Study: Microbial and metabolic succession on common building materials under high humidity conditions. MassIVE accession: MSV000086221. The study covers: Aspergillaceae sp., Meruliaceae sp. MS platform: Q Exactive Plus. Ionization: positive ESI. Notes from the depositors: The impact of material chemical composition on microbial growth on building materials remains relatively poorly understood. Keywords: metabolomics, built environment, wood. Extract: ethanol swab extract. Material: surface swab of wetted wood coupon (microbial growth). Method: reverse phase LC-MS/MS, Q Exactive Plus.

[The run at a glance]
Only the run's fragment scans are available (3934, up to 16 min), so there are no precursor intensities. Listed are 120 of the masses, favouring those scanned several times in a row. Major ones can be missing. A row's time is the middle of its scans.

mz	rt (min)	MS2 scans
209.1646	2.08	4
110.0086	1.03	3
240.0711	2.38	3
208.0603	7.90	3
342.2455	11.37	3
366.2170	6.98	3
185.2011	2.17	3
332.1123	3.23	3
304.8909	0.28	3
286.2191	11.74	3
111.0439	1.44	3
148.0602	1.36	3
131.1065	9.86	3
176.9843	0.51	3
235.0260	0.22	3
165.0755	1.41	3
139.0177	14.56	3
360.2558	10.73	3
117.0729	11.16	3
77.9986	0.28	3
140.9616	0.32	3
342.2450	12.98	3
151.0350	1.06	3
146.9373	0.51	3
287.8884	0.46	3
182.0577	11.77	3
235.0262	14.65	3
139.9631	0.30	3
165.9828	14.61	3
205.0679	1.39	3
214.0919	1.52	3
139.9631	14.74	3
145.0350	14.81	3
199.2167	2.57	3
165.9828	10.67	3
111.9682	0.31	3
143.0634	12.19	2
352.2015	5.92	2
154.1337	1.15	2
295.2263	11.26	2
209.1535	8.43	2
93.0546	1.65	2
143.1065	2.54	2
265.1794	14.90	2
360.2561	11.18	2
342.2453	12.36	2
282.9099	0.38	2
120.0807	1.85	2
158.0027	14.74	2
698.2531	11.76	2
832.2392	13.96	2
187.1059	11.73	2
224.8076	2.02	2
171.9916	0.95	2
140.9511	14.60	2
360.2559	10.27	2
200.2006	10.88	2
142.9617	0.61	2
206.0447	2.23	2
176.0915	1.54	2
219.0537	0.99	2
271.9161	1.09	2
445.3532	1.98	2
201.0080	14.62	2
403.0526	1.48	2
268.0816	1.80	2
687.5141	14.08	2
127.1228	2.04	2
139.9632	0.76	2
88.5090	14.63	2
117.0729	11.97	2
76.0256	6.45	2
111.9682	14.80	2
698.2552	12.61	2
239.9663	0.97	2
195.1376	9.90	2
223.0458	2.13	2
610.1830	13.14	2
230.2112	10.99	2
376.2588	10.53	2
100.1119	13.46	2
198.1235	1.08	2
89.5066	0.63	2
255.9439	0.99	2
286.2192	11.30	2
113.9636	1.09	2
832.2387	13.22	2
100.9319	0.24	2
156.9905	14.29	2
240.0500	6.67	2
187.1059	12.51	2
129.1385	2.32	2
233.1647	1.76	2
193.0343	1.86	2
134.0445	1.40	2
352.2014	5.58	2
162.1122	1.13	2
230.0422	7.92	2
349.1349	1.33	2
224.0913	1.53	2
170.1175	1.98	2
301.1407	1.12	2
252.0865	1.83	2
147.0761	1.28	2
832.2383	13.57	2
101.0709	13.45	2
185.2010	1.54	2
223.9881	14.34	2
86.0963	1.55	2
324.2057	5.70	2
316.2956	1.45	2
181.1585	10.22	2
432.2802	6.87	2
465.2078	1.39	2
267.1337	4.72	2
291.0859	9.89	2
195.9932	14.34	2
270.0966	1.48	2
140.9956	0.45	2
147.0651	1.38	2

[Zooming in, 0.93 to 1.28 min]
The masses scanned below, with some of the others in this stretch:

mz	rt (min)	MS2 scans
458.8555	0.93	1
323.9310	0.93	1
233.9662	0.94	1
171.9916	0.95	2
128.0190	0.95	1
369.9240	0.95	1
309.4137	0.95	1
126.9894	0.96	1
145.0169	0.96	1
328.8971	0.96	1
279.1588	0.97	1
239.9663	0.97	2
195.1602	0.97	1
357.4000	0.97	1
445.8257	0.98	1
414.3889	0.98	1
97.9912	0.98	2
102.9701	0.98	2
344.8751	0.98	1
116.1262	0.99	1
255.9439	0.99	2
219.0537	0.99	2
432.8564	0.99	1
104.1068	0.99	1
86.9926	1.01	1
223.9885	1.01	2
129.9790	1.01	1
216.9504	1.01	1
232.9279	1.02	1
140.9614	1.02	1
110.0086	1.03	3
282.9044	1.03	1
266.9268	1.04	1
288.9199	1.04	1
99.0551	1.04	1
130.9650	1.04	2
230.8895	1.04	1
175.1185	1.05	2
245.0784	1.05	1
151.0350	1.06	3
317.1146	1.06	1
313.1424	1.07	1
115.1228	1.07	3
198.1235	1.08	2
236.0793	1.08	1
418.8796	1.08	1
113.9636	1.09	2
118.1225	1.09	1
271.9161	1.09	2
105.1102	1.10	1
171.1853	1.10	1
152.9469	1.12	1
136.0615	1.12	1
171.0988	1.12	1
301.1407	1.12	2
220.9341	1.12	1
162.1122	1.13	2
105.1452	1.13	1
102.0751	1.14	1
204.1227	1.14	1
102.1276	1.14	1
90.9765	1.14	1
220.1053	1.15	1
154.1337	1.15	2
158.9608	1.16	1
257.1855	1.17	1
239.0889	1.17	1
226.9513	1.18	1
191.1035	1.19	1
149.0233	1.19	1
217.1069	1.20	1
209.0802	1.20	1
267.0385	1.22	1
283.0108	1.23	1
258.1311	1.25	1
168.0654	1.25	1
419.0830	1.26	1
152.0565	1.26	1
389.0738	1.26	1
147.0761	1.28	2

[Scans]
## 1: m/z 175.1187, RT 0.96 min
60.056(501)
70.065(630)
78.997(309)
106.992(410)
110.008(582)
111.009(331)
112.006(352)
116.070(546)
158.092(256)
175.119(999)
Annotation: [M+H]+ of C6H14N4O2; probably Arginine, NC(N)=NCCCC(N)C(=O)O or a near isomer.

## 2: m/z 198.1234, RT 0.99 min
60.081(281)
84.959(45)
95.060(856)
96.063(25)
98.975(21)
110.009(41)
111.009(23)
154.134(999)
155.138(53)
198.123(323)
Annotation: [M+H]+ of C9H15N3O2, probably Hercynine, C[N+](C)(C)C(Cc1cnc[nH]1)C(=O)[O-]. Confidence 0.75.
Assigned peaks:
  198.123 = precursor
  154.134 = C8H16N3+ (loss of CO2)
  95.060 = C5H7N2+
  60.081 = C3H10N+ protonated trimethylamine
Possible structures for C9H15N3O2 [M+H]+ (probability):
  Hercynine, C[N+](C)(C)C(Cc1cnc[nH]1)C(=O)[O-] (0.75)
  something else (0.25)

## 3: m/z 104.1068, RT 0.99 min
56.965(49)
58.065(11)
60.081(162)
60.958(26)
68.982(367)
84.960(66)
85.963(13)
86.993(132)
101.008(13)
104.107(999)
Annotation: The ion is C5H14NO+.

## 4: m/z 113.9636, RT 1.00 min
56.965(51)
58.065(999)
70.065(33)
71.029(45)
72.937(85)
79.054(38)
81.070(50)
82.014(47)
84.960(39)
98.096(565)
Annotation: Formula: undetermined. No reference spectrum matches.

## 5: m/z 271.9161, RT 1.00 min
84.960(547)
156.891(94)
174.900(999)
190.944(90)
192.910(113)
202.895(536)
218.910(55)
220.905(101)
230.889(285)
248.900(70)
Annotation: Reads as inorganic or metal-containing ion. Confidence 0.80.

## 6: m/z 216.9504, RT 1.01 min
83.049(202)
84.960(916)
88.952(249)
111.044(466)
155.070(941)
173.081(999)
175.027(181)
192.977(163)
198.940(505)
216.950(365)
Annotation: Losses from the precursor: H2O to 198.940. Formula: undetermined. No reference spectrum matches.

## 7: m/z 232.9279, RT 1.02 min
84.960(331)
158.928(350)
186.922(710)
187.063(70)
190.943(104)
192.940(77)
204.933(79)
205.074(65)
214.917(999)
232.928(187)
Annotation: Reads as inorganic or metal-containing ion. Confidence 0.80.

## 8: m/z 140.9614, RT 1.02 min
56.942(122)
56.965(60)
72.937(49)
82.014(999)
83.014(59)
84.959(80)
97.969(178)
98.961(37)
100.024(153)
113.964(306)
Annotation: Reads as inorganic or metal-containing ion. This scan alone may not settle the call. Confidence 0.78.

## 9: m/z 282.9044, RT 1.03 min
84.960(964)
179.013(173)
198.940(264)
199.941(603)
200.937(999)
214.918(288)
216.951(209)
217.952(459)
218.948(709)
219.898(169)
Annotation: Reads as inorganic or metal-containing ion. Confidence 0.80.

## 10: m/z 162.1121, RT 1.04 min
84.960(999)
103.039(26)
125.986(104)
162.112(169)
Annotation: The ion is C7H16NO3+. Some main peaks are unassigned, so the spectrum may be mixed.

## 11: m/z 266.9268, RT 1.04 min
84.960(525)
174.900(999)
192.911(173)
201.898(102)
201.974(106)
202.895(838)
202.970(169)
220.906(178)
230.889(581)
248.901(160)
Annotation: Reads as inorganic or metal-containing ion. Confidence 0.80.

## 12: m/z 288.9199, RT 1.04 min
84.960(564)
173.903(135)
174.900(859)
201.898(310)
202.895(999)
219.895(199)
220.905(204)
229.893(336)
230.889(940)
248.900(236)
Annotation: Reads as inorganic or metal-containing ion. Confidence 0.80.

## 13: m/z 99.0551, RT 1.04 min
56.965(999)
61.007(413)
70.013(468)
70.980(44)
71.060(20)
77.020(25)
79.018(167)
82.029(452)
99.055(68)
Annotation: Ion C4H7N2O+, likely [M+H]+ of C4H6N2O; structure open. Some main peaks are unassigned, so the spectrum may be mixed.

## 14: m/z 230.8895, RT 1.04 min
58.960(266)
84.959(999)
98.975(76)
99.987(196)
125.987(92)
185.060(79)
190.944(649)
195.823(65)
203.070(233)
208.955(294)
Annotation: Reads as inorganic or metal-containing ion. Confidence 0.80.

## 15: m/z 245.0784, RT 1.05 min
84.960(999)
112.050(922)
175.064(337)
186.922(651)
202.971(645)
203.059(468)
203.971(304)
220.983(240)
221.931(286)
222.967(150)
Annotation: The ion is C12H14NaO4+. This ion alone may not settle the call. Some main peaks are unassigned, so the spectrum may be mixed.

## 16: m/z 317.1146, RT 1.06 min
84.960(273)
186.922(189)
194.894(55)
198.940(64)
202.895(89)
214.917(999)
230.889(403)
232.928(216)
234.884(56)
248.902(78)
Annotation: Ion formula probably C16H22KO4+. This ion alone may not settle the call. Some main peaks are unassigned, so the spectrum may be mixed.

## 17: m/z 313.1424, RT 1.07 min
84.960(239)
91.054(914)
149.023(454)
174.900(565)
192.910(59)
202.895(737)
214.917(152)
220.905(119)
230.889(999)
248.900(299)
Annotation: The ion is C19H21O4+. Some main peaks are unassigned, so the spectrum may be mixed.

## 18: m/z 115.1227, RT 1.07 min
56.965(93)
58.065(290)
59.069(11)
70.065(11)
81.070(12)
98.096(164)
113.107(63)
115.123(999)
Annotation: The ion is C6H15N2+. Confidence 1.00.
Assigned peaks:
  115.123 = precursor
  98.096 = C6H12N+ (loss of NH3)
  58.065 = C3H8N+ (loss of C3H7N)

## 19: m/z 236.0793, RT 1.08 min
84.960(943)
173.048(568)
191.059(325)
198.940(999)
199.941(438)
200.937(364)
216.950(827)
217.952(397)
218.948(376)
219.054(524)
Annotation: Appears at about the same time as scan 2, and together they fit one molecule, C9H15N3O2, as [M+H]+ there and [M+K]+ here. Going by this scan only: Losses from the precursor: NH3 to 219.054, CH3NO to 191.059. Formula: undetermined. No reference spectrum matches.

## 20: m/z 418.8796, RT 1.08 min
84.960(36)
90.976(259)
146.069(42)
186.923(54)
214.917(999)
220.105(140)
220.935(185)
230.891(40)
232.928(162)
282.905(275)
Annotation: Reads as inorganic or metal-containing ion. Confidence 0.80.

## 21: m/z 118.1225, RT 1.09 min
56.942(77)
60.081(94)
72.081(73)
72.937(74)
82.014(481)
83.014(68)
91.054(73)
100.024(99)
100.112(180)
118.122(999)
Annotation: The ion is C6H16NO+.

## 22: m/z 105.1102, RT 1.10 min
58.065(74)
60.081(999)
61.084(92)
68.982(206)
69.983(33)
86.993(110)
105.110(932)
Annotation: [M]+ of C5H14NO, probably Choline, C[N+](C)(C)CCO. Confidence 0.89. Class: Organonitrogen compounds. What was isolated is the M+1 isotope of that ion.

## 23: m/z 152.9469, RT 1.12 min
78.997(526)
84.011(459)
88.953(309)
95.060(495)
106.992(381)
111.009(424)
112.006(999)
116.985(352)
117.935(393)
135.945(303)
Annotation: Formula: undetermined. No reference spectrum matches.

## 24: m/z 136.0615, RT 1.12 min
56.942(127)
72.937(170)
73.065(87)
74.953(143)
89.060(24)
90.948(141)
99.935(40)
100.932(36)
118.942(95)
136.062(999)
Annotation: Ion formula probably C5H6N5+.

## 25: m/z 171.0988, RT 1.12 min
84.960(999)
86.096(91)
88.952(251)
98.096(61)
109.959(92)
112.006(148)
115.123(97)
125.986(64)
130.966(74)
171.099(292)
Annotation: Fragments with one fitting formula: 98.096 C6H12N+. Formula: undetermined. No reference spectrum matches.

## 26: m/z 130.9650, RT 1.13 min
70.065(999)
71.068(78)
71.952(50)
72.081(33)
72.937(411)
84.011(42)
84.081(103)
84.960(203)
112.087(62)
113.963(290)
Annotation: Losses from the precursor: CH2O2 to 84.960. Formula: undetermined. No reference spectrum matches.

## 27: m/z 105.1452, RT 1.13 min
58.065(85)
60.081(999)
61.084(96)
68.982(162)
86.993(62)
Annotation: Formula: undetermined. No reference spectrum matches.

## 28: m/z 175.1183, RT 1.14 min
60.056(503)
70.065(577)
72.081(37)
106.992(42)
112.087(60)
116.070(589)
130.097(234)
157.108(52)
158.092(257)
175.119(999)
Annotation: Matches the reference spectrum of Arginine. Formula C6H14N4O2, ion [M+H]+, structure N=C(N)NCCCC(N)C(=O)O.
Assigned peaks:
  175.119 = precursor
  158.092 = C6H12N3O2+ (loss of NH3)
  157.108 = C6H13N4O+ (loss of H2O)
  130.097 = C5H12N3O+ (loss of CH3NO)
  116.070 = C5H10NO2+ (*CCCC(N)C(=O)O)
  112.087 = C5H10N3+ (loss of CH5NO2)
  72.081 = C4H10N+
  70.065 = C4H8N+

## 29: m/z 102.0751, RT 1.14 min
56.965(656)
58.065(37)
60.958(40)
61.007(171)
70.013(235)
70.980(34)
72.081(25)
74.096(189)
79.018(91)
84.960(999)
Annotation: Formula: undetermined. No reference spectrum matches.

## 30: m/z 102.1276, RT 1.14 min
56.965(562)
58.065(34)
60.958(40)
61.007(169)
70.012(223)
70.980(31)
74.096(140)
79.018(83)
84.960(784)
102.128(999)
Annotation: The ion is C6H16N+. Some main peaks are unassigned, so the spectrum may be mixed.

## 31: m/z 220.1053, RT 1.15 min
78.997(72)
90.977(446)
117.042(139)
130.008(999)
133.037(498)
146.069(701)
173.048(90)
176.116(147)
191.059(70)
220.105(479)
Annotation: Appears at about the same time as scan 2, and together they fit one molecule, C9H15N3O2, as [M+H]+ there and [M+Na]+ here. So this ion is probably C9H15N3NaO2+.
Assigned peaks:
  220.105 = precursor
  176.116 = C8H15N3Na+ (loss of CO2)
  146.069 = C6H9N3Na+ (loss of C3H6O2)
  133.037 = C5H6N2NaO+ (loss of C4H9NO)
  117.042 = C5H6N2Na+

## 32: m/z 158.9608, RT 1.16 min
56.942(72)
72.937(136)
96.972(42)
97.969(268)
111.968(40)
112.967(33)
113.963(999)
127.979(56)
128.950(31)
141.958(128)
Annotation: Reads as inorganic or metal-containing ion. Confidence 0.80.

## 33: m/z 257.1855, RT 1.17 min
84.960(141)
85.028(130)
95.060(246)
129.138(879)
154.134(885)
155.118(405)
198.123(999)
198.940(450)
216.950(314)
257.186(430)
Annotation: Ion C13H25N2O3+, likely [M+H]+ of C13H24N2O3; structure open.

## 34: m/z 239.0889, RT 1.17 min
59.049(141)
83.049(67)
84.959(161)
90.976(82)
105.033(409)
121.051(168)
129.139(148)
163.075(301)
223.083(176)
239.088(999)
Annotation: [M+Na]+ of C10H16O5; best candidate, uncertain: Lactone G (AA-DEG), O=C1CCCCC(=O)OCCOCCO1. This ion alone may not settle the call. Confidence 0.63.
Assigned peaks:
  239.088 = precursor
  163.075 = C10H11O2+
  105.033 = C7H5O+
  83.049 = C5H7O+
  59.049 = C3H7O+

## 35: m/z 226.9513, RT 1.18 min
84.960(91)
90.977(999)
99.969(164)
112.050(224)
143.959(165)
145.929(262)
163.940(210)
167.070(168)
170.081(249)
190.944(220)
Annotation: Formula: undetermined. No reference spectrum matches.

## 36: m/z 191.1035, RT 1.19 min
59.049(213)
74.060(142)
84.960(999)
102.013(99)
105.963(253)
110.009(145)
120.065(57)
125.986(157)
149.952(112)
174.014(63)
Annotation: Fragments with one fitting formula: 120.065 C4H10NO3+, 74.060 C3H8NO+, 59.049 C3H7O+. Formula: undetermined. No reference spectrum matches.

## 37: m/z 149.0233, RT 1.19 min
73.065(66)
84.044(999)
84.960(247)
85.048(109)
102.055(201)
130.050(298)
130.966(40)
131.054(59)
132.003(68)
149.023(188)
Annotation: Ion formula probably C8H5O3+. This scan alone may not settle the call. Some main peaks are unassigned, so the spectrum may be mixed.

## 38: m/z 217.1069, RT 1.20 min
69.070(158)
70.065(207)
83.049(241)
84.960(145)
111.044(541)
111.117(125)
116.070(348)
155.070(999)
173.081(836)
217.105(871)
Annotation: Fragments with one fitting formula: 173.081 C8H13O4+, 155.070 C8H11O3+, 111.117 C8H15+, 111.044 C6H7O2+, 83.049 C5H7O+, 70.065 C4H8N+, 69.070 C5H9+. Often a marker: 70.065 (proline immonium); isomers are possible. Formula: undetermined. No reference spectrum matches.

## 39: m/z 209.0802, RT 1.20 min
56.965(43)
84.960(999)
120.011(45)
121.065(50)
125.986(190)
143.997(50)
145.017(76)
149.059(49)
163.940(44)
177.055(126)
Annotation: Ion formula probably C11H13O4+. Some main peaks are unassigned, so the spectrum may be mixed.

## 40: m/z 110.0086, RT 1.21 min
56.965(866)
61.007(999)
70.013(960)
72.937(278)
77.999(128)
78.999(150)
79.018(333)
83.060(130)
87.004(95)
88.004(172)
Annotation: Formula: undetermined. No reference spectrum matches.

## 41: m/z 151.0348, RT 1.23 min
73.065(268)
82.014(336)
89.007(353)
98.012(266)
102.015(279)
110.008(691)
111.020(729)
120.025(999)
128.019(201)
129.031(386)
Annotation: Formula: undetermined. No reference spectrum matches.

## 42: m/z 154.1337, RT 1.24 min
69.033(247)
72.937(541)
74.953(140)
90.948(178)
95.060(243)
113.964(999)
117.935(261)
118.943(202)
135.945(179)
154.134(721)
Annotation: Ion C8H16N3+, likely [M]+ of C8H16N3; structure open. Some main peaks are unassigned, so the spectrum may be mixed.

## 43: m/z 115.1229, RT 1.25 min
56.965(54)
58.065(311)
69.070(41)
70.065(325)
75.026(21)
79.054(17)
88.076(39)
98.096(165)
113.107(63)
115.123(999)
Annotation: The ion is C6H15N2+. Confidence 1.00.
Assigned peaks:
  115.123 = precursor
  98.096 = C6H12N+ (loss of NH3)
  70.065 = C4H8N+ (loss of C2H7N)
  69.070 = C5H9+ (loss of CH6N2)
  58.065 = C3H8N+ (loss of C3H7N)

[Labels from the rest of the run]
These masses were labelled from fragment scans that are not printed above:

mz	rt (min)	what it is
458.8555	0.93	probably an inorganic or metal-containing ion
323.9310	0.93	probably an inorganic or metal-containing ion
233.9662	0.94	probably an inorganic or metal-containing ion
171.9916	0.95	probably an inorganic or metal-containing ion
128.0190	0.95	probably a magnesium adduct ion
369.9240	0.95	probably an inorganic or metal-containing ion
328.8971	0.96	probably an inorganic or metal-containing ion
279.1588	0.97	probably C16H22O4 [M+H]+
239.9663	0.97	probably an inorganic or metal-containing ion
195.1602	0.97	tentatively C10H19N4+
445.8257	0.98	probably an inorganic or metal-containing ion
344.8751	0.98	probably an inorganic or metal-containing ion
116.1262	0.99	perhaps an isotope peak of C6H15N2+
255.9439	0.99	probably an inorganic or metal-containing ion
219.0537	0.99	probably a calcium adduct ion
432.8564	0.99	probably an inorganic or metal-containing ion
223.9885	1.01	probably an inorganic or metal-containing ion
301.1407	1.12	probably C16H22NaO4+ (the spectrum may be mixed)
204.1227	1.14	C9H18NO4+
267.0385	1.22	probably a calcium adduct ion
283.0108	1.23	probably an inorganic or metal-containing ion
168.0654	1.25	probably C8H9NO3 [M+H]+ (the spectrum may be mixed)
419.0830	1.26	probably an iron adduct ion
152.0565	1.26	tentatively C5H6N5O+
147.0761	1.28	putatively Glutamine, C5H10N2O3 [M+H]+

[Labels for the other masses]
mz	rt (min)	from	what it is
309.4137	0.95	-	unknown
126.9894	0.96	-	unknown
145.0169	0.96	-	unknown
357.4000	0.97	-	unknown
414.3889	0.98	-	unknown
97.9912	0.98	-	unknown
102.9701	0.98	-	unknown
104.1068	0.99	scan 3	probably C5H14NO+
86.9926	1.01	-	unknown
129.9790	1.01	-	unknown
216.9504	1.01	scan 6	unknown
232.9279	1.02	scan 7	probably an inorganic or metal-containing ion
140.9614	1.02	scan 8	probably an inorganic or metal-containing ion
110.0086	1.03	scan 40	unknown
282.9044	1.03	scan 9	probably an inorganic or metal-containing ion
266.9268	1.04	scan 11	probably an inorganic or metal-containing ion
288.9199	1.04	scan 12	probably an inorganic or metal-containing ion
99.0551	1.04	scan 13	probably C4H6N2O [M+H]+ (the spectrum may be mixed)
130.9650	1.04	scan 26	unknown
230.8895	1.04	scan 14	probably an inorganic or metal-containing ion
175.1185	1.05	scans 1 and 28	likely Arginine or an isomer, C6H14N4O2 [M+H]+
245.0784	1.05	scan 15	probably C12H14NaO4+ (the spectrum may be mixed)
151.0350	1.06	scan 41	unknown
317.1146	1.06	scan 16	tentatively C16H22KO4+ (the spectrum may be mixed)
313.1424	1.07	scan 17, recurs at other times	probably C19H21O4+ (the spectrum may be mixed) (perhaps background, or a peak's tail)
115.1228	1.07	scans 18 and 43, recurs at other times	C6H15N2+ (perhaps background, or a peak's tail)
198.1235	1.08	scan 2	likely Hercynine, C9H15N3O2 [M+H]+
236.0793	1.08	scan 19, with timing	probably [M+K]+ of the molecule that gives 198.1235 (likely Hercynine)
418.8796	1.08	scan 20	probably an inorganic or metal-containing ion
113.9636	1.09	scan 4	unknown
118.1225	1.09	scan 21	probably C6H16NO+
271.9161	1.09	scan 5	probably an inorganic or metal-containing ion
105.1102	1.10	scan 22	perhaps an isotope peak of C5H14NO+
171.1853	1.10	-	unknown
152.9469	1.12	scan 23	unknown
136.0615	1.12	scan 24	tentatively C5H6N5+
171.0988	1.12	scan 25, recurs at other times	unknown (perhaps background, or a peak's tail)
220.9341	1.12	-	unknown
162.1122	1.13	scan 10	probably C7H16NO3+ (the spectrum may be mixed)
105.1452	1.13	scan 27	unknown
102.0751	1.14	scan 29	unknown
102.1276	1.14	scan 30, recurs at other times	probably C6H16N+ (the spectrum may be mixed) (perhaps background, or a peak's tail)
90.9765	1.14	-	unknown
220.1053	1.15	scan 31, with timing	probably [M+Na]+ of the molecule that gives 198.1235 (likely Hercynine)
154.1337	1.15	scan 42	probably C8H16N3 [M]+ (the spectrum may be mixed)
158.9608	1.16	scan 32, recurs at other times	probably an inorganic or metal-containing ion (perhaps background, or a peak's tail)
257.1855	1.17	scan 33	probably C13H24N2O3 [M+H]+
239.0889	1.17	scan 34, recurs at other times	tentatively Lactone G (AA-DEG), C10H16O5 [M+Na]+, usually a lab contaminant (perhaps background, or a peak's tail)
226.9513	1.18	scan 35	unknown
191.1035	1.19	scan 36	unknown
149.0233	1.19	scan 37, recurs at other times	tentatively C8H5O3+ (the spectrum may be mixed) (perhaps background, or a peak's tail)
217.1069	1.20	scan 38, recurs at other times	unknown (perhaps background, or a peak's tail)
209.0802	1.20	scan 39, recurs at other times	tentatively C11H13O4+ (the spectrum may be mixed) (perhaps background, or a peak's tail)
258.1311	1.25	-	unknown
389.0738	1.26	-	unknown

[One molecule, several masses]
- At 1.08 min, 3 masses probably come from one molecule, likely Hercynine (C9H15N3O2): 198.1235 [M+H]+, 220.1053 [M+Na]+ and 236.0793 [M+K]+.